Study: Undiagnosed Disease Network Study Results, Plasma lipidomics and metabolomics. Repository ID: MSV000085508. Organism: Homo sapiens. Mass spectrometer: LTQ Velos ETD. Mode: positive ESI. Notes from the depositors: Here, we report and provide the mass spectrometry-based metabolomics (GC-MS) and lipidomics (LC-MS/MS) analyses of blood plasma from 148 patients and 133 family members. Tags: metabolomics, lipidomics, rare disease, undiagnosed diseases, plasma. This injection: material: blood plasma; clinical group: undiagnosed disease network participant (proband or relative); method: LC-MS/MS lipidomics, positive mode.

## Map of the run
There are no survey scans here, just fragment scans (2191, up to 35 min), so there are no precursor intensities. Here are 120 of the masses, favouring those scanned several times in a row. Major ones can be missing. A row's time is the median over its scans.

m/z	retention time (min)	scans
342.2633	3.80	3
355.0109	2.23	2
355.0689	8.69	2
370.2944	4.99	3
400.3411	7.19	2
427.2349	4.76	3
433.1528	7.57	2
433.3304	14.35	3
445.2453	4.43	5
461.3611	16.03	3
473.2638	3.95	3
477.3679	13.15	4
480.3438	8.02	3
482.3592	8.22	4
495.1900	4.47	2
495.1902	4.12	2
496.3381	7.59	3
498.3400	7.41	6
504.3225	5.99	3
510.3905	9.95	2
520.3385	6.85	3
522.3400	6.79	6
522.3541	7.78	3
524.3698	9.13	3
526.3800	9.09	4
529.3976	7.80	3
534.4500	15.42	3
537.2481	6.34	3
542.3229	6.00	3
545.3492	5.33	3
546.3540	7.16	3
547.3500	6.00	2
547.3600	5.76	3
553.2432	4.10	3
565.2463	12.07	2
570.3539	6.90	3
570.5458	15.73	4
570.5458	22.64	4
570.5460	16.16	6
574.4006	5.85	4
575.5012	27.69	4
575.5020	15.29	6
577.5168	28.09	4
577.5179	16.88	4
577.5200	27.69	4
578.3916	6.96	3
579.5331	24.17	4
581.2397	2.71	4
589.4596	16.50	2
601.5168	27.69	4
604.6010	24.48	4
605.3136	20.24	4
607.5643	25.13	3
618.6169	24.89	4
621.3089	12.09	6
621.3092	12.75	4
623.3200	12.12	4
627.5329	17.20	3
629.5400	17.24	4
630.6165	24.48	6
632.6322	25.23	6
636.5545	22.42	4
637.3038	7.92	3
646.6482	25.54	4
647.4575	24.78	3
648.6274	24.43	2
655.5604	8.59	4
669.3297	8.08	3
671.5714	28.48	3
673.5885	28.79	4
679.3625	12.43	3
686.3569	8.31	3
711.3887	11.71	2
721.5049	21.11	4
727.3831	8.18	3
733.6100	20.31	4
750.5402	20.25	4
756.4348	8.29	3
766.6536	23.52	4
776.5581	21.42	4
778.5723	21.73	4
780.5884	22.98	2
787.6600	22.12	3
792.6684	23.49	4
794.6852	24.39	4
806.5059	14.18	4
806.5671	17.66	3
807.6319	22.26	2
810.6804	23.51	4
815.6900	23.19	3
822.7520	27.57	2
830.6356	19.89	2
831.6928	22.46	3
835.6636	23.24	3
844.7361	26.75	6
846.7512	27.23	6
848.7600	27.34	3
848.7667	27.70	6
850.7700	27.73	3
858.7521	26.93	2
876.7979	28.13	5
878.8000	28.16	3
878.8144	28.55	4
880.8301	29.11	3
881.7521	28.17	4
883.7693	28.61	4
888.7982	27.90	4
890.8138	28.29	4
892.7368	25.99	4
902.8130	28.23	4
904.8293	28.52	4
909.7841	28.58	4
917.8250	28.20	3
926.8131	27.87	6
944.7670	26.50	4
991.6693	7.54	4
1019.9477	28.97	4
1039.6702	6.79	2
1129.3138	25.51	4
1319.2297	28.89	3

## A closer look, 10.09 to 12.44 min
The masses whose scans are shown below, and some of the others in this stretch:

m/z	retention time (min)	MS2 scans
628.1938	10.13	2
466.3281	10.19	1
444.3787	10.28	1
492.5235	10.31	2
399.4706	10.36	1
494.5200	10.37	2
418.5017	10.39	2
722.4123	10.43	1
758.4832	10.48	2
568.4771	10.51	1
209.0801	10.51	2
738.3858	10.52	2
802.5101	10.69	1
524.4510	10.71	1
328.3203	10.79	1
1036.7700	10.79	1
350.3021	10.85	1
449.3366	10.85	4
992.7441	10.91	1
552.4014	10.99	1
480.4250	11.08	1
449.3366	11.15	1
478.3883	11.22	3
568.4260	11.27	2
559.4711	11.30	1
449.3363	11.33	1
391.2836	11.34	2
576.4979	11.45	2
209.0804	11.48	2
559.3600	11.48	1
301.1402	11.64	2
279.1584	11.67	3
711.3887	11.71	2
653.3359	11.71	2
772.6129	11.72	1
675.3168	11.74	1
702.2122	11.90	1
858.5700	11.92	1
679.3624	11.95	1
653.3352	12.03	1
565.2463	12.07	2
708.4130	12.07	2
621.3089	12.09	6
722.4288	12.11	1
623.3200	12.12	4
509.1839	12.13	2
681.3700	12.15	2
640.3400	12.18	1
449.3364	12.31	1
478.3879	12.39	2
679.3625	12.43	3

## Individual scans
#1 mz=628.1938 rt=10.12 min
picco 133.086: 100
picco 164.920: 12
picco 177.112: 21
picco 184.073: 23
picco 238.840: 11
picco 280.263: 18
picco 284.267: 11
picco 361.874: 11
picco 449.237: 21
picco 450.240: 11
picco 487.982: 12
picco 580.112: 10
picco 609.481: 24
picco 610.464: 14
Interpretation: Reads as siloxane background ion. This scan alone may not settle the call.

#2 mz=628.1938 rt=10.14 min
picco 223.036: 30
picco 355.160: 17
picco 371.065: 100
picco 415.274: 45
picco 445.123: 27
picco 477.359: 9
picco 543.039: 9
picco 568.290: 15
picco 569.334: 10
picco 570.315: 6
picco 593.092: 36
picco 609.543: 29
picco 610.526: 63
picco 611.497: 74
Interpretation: Reads as siloxane background ion. This scan alone may not settle the call.

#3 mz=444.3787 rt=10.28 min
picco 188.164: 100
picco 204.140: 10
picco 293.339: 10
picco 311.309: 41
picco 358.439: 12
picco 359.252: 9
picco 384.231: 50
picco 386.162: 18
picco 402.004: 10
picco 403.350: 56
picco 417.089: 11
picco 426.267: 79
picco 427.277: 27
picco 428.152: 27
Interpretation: Reads as siloxane background ion. This scan alone may not settle the call.

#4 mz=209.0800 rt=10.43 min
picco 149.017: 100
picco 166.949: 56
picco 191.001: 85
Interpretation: Tentative composition C11H13O4+. Much of the strong signal is not assigned to this ion.

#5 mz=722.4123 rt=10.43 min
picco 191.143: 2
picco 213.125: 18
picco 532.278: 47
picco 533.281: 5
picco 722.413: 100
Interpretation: [M+Na]+ of C42H57N3O6; best candidate, uncertain: Antioxidant TH-1790, Cc1cc(C(C)(C)C)c(O)c(C)c1Cn1c(=O)n(Cc2c(C)cc(C(C)(C)C)c(O)c2C)c(=O)n(Cc2c(C)cc(C(C)(C)C)c(O)c2C)c1=O. Likely class: Benzene and substituted derivatives.
Peaks: m/z 191.143 C13H19O+; m/z 213.125 C13H18NaO+; m/z 722.413 C42H57N3NaO6+ precursor
Chance of each structure for C42H57N3O6 [M+Na]+: Antioxidant TH-1790, Cc1cc(C(C)(C)C)c(O)c(C)c1Cn1c(=O)n(Cc2c(C)cc(C(C)(C)C)c(O)c2C)c(=O)n(Cc2c(C)cc(C(C)(C)C)c(O)c2C)c1=O, p=0.57; CCc1cc(Cn2c(=O)n(Cc3cc(CC)c(O)c(C(C)(C)C)c3)c(=O)n(Cc3cc(CC)c(O)c(C(C)(C)C)c3)c2=O)cc(C(C)(C)C)c1O, p=0.04; CC(C)c1cc(Cn2c(=O)n(Cc3cc(C(C)C)c(O)c(C(C)C)c3)c(=O)n(Cc3cc(C(C)C)c(O)c(C(C)C)c3)c2=O)cc(C(C)C)c1O, p=0.04; none of these, p=0.35

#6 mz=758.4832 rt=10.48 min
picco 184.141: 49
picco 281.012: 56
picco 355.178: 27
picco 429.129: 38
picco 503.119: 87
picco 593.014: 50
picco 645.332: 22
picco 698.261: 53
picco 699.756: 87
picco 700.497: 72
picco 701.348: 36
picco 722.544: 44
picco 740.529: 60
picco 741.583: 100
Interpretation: Tentative composition C44H64N5O6+. Another ion of the same compound would help confirm this.

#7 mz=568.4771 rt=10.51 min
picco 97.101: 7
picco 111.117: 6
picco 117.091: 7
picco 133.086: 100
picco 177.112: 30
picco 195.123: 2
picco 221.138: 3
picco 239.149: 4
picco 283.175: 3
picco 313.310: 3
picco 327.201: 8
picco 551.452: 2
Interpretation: [M+NH4]+ of C30H62O8; a weak lead is CCCCCCCCCCCCCCCCOCCOCCOCCOCCOCCOCCOCCO or something close to it. Likely class: Organooxygen compounds.
Peaks: m/z 97.101 C7H13+; m/z 111.117 C8H15+; m/z 117.091 C6H13O2+; m/z 327.201 C14H31O8+

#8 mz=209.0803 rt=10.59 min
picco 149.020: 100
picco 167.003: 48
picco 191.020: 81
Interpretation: Tentative composition C11H13O4+. This scan alone may not settle the call. Much of the strong signal is not assigned to this ion.

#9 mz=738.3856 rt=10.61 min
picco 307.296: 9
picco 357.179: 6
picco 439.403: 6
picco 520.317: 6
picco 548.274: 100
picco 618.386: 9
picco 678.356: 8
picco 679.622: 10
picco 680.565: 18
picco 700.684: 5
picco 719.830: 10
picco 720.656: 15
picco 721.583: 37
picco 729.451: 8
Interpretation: Appears at about the same time as scan 5, and the two masses fit one molecule, C42H57N3O6, as [M+Na]+ there and [M+K]+ here. [M+K]+ of C42H57N3O6; best candidate, uncertain: Antioxidant TH-1790, Cc1cc(C(C)(C)C)c(O)c(C)c1Cn1c(=O)n(Cc2c(C)cc(C(C)(C)C)c(O)c2C)c(=O)n(Cc2c(C)cc(C(C)(C)C)c(O)c2C)c1=O. Another ion of the same compound would help confirm this.
Peaks: m/z 439.403 C30H51N2+; m/z 678.356 C41H53KNO5+

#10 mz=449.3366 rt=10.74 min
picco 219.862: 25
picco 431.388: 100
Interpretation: Tentative composition C26H45N2O4+. This scan alone may not settle the call.

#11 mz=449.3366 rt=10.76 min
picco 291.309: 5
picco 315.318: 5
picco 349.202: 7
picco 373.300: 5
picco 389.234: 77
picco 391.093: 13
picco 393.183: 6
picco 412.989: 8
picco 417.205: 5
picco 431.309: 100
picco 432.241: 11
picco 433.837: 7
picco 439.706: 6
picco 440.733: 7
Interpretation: Tentative composition C26H45N2O4+. This scan alone may not settle the call. Much of the strong signal is not assigned to this ion.

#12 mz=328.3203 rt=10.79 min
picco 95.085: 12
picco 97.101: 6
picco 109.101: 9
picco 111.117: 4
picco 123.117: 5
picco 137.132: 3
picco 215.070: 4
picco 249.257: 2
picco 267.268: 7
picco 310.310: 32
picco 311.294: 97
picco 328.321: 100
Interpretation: [M+H]+ of C20H41NO2; probably NAE 18:0, CCCCCCCCCCCCCCCCCC(=O)NCCO or a near isomer. Likely class: Organonitrogen compounds.
Peaks: m/z 95.085 C7H11+; m/z 97.101 C7H13+; m/z 109.101 C8H13+; m/z 123.117 C9H15+; m/z 267.268 C18H35O+; m/z 310.310 C20H40NO+; m/z 311.294 C20H39O2+; m/z 328.321 C20H42NO2+ precursor

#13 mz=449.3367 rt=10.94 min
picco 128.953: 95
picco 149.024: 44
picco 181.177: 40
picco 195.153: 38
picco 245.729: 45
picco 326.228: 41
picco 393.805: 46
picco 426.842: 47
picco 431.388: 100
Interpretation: Tentative composition C26H45N2O4+. This scan alone may not settle the call.

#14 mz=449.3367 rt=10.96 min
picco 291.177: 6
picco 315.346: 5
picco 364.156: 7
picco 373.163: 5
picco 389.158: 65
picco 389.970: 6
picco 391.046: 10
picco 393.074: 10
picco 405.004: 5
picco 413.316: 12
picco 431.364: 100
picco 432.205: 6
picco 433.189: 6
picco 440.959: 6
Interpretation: Tentative composition C26H45N2O4+. This scan alone may not settle the call. Much of the strong signal is not assigned to this ion.

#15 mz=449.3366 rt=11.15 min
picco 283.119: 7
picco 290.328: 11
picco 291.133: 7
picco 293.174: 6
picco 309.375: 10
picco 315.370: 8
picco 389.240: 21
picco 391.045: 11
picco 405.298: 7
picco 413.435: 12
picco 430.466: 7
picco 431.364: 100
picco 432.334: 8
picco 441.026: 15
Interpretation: Tentative composition C26H45N2O4+. This scan alone may not settle the call. Much of the strong signal is not assigned to this ion.

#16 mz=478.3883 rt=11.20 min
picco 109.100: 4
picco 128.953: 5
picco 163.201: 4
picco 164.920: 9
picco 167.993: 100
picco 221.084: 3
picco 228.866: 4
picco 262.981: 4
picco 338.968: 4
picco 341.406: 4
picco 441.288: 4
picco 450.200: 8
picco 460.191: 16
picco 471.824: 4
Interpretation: Tentative composition C29H52NO4+. This scan alone may not settle the call. Much of the strong signal is not assigned to this ion.

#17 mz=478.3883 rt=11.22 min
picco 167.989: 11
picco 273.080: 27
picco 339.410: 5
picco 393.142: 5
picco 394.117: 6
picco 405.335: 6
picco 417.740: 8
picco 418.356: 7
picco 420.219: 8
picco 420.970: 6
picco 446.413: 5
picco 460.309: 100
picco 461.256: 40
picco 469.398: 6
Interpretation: Tentative composition C29H52NO4+. This scan alone may not settle the call. Much of the strong signal is not assigned to this ion.

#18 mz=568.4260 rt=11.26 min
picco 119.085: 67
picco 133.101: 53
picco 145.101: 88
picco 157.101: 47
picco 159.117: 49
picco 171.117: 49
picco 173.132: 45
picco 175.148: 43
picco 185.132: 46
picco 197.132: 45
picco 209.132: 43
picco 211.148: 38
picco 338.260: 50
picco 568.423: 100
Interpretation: Small ions: 173.132 C13H17+, 171.117 C13H15+, 159.117 C12H15+, 157.101 C12H13+, 145.101 C11H13+, 133.101 C10H13+, 119.085 C9H11+. Candidate ion formulas, none certain: C36H59NO2P+ 0.16.

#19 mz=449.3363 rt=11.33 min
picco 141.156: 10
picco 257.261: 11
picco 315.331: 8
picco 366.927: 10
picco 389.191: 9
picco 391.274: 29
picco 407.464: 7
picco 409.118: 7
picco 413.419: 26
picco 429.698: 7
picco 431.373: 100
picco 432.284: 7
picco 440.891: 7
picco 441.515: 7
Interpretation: Tentative composition C26H45N2O4+. This scan alone may not settle the call. Much of the strong signal is not assigned to this ion.

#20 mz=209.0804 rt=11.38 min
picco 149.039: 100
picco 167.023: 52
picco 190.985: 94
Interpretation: Reads as calcium adduct ion (CaC6H16N3ONa+).

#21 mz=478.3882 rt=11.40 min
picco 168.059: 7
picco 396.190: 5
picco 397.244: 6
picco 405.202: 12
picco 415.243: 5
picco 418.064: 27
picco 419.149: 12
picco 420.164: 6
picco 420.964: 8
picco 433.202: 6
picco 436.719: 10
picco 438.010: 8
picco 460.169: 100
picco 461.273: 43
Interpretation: The ion is C29H52NO4+. This scan alone may not settle the call. Much of the strong signal is not assigned to this ion.

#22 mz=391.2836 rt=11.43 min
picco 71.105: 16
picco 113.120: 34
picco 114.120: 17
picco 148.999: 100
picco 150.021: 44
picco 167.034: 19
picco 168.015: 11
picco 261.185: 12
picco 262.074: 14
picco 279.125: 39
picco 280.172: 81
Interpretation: Tentative composition C24H39O4+. Much of the strong signal is not assigned to this ion.

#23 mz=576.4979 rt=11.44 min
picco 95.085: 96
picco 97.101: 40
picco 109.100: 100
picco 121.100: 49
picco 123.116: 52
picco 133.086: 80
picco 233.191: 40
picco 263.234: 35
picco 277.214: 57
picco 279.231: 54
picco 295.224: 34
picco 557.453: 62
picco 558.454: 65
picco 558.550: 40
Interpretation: Tentative composition C36H66NO4+. This scan alone may not settle the call.

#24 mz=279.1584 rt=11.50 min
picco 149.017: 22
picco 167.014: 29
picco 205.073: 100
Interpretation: The ion is C16H23O4+. This scan alone may not settle the call. Much of the strong signal is not assigned to this ion.

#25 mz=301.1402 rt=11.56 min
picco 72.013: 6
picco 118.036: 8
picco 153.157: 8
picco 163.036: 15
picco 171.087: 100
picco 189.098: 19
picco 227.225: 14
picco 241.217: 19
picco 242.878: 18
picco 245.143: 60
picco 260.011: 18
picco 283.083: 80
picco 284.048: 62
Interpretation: Tentative composition C16H22NaO4+. This scan alone may not settle the call.

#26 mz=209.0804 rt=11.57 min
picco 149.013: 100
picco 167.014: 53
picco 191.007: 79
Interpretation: Tentative composition C11H13O4+. This scan alone may not settle the call. Much of the strong signal is not assigned to this ion.

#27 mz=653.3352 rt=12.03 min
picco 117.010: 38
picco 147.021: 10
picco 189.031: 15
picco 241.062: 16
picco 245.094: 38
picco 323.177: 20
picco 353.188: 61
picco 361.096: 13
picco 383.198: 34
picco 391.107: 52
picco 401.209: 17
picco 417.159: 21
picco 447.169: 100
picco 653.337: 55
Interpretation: Tentative composition C34H55O8P2+.
Peaks: m/z 147.021 C5H8O3P+; m/z 189.031 C7H10O4P+; m/z 241.062 C11H14O4P+; m/z 245.094 C11H18O4P+; m/z 323.177 C18H28O3P+; m/z 361.096 C15H23O6P2+; m/z 383.198 C20H32O5P+; m/z 391.107 C16H25O7P2+; m/z 417.159 C19H31O6P2+; m/z 447.169 C20H33O7P2+; m/z 653.337 C34H55O8P2+ precursor

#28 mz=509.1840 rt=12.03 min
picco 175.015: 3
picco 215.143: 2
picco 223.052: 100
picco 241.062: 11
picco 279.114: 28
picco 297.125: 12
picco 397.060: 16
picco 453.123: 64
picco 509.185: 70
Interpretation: Reads as metal adduct ion.

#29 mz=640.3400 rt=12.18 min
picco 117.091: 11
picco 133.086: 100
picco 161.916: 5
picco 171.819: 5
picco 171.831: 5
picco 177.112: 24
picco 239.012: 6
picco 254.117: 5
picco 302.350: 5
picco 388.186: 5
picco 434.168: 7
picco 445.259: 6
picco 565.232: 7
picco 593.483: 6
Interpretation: Small ions: 133.086 C6H13O3+, 117.091 C6H13O2+. Possible markers: 133.086 (polyethylene glycol unit).

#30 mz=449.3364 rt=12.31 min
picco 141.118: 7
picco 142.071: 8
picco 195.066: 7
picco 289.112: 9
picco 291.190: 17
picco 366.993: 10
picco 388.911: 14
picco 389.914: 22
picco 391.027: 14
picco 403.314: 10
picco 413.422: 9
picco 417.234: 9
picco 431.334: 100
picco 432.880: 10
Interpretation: Tentative composition C26H45N2O4+. Much of the strong signal is not assigned to this ion.

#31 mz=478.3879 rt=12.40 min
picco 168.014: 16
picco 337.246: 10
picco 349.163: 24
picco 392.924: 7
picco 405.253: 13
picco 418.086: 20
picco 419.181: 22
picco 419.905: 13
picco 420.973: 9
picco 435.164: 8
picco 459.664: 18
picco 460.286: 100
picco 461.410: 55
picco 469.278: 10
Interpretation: Tentative composition C29H52NO4+. This scan alone may not settle the call. Much of the strong signal is not assigned to this ion.

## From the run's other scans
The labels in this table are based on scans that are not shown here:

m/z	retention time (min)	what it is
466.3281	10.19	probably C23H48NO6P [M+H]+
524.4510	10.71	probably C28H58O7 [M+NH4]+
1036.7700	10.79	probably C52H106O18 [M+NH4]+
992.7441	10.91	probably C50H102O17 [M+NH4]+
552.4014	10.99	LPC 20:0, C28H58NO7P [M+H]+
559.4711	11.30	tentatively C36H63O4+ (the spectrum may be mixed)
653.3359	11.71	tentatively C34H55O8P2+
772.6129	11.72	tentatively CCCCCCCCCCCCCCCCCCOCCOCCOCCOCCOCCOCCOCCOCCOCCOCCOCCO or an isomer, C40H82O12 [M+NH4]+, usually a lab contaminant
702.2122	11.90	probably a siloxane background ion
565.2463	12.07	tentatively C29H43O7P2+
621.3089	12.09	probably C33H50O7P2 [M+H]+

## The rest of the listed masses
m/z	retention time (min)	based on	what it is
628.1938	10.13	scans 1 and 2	probably a siloxane background ion
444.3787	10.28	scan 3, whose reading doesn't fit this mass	unknown
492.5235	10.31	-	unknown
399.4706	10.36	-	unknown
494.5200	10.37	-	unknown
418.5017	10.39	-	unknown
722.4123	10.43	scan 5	tentatively Antioxidant TH-1790, C42H57N3O6 [M+Na]+, usually a lab contaminant
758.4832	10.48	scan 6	tentatively C44H64N5O6+
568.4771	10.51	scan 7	tentatively CCCCCCCCCCCCCCCCOCCOCCOCCOCCOCCOCCOCCO or an isomer, C30H62O8 [M+NH4]+, usually a lab contaminant
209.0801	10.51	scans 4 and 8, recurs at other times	tentatively C11H13O4+ (the spectrum may be mixed) (perhaps background, or a peak's tail)
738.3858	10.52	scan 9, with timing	probably [M+K]+ of the molecule that gives 722.4123 (tentatively Antioxidant TH-1790), usually a lab contaminant
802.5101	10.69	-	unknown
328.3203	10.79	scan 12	likely NAE 18:0 or an isomer, C20H41NO2 [M+H]+
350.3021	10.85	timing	probably [M+Na]+ of the molecule that gives 328.3203 (likely NAE 18:0 or an isomer)
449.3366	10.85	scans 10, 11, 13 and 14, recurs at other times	tentatively C26H45N2O4+ (perhaps background, or a peak's tail)
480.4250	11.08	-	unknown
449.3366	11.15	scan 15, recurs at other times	tentatively C26H45N2O4+ (the spectrum may be mixed) (perhaps background, or a peak's tail)
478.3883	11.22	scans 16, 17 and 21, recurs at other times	tentatively C29H52NO4+ (the spectrum may be mixed) (perhaps background, or a peak's tail)
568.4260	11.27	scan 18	unknown
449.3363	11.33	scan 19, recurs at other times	tentatively C26H45N2O4+ (the spectrum may be mixed) (perhaps background, or a peak's tail)
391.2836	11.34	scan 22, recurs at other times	tentatively C24H39O4+ (the spectrum may be mixed) (perhaps background, or a peak's tail)
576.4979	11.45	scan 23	tentatively C36H66NO4+
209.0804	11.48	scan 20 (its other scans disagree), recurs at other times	probably a calcium adduct ion (perhaps background, or a peak's tail)
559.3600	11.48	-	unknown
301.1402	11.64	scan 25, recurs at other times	tentatively C16H22NaO4+ (perhaps background, or a peak's tail)
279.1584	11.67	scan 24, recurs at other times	probably C16H23O4+ (the spectrum may be mixed) (perhaps background, or a peak's tail)
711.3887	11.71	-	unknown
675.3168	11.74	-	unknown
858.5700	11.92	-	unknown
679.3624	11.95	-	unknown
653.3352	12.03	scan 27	tentatively C34H55O8P2+
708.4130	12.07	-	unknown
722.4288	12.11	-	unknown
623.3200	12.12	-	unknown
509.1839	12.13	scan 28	probably a metal adduct ion
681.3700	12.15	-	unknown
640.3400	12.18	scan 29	unknown
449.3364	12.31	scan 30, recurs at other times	tentatively C26H45N2O4+ (the spectrum may be mixed) (perhaps background, or a peak's tail)
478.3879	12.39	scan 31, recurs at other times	tentatively C29H52NO4+ (the spectrum may be mixed) (perhaps background, or a peak's tail)
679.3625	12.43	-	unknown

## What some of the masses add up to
- At 10.43 min, 2 masses probably come from one molecule, tentatively Antioxidant TH-1790 (C42H57N3O6), usually a lab contaminant: 722.4123 [M+Na]+ and 738.3858 [M+K]+.
- At 10.79 min, 2 masses probably come from one molecule, likely NAE 18:0 or an isomer (C20H41NO2): 328.3203 [M+H]+ and 350.3021 [M+Na]+.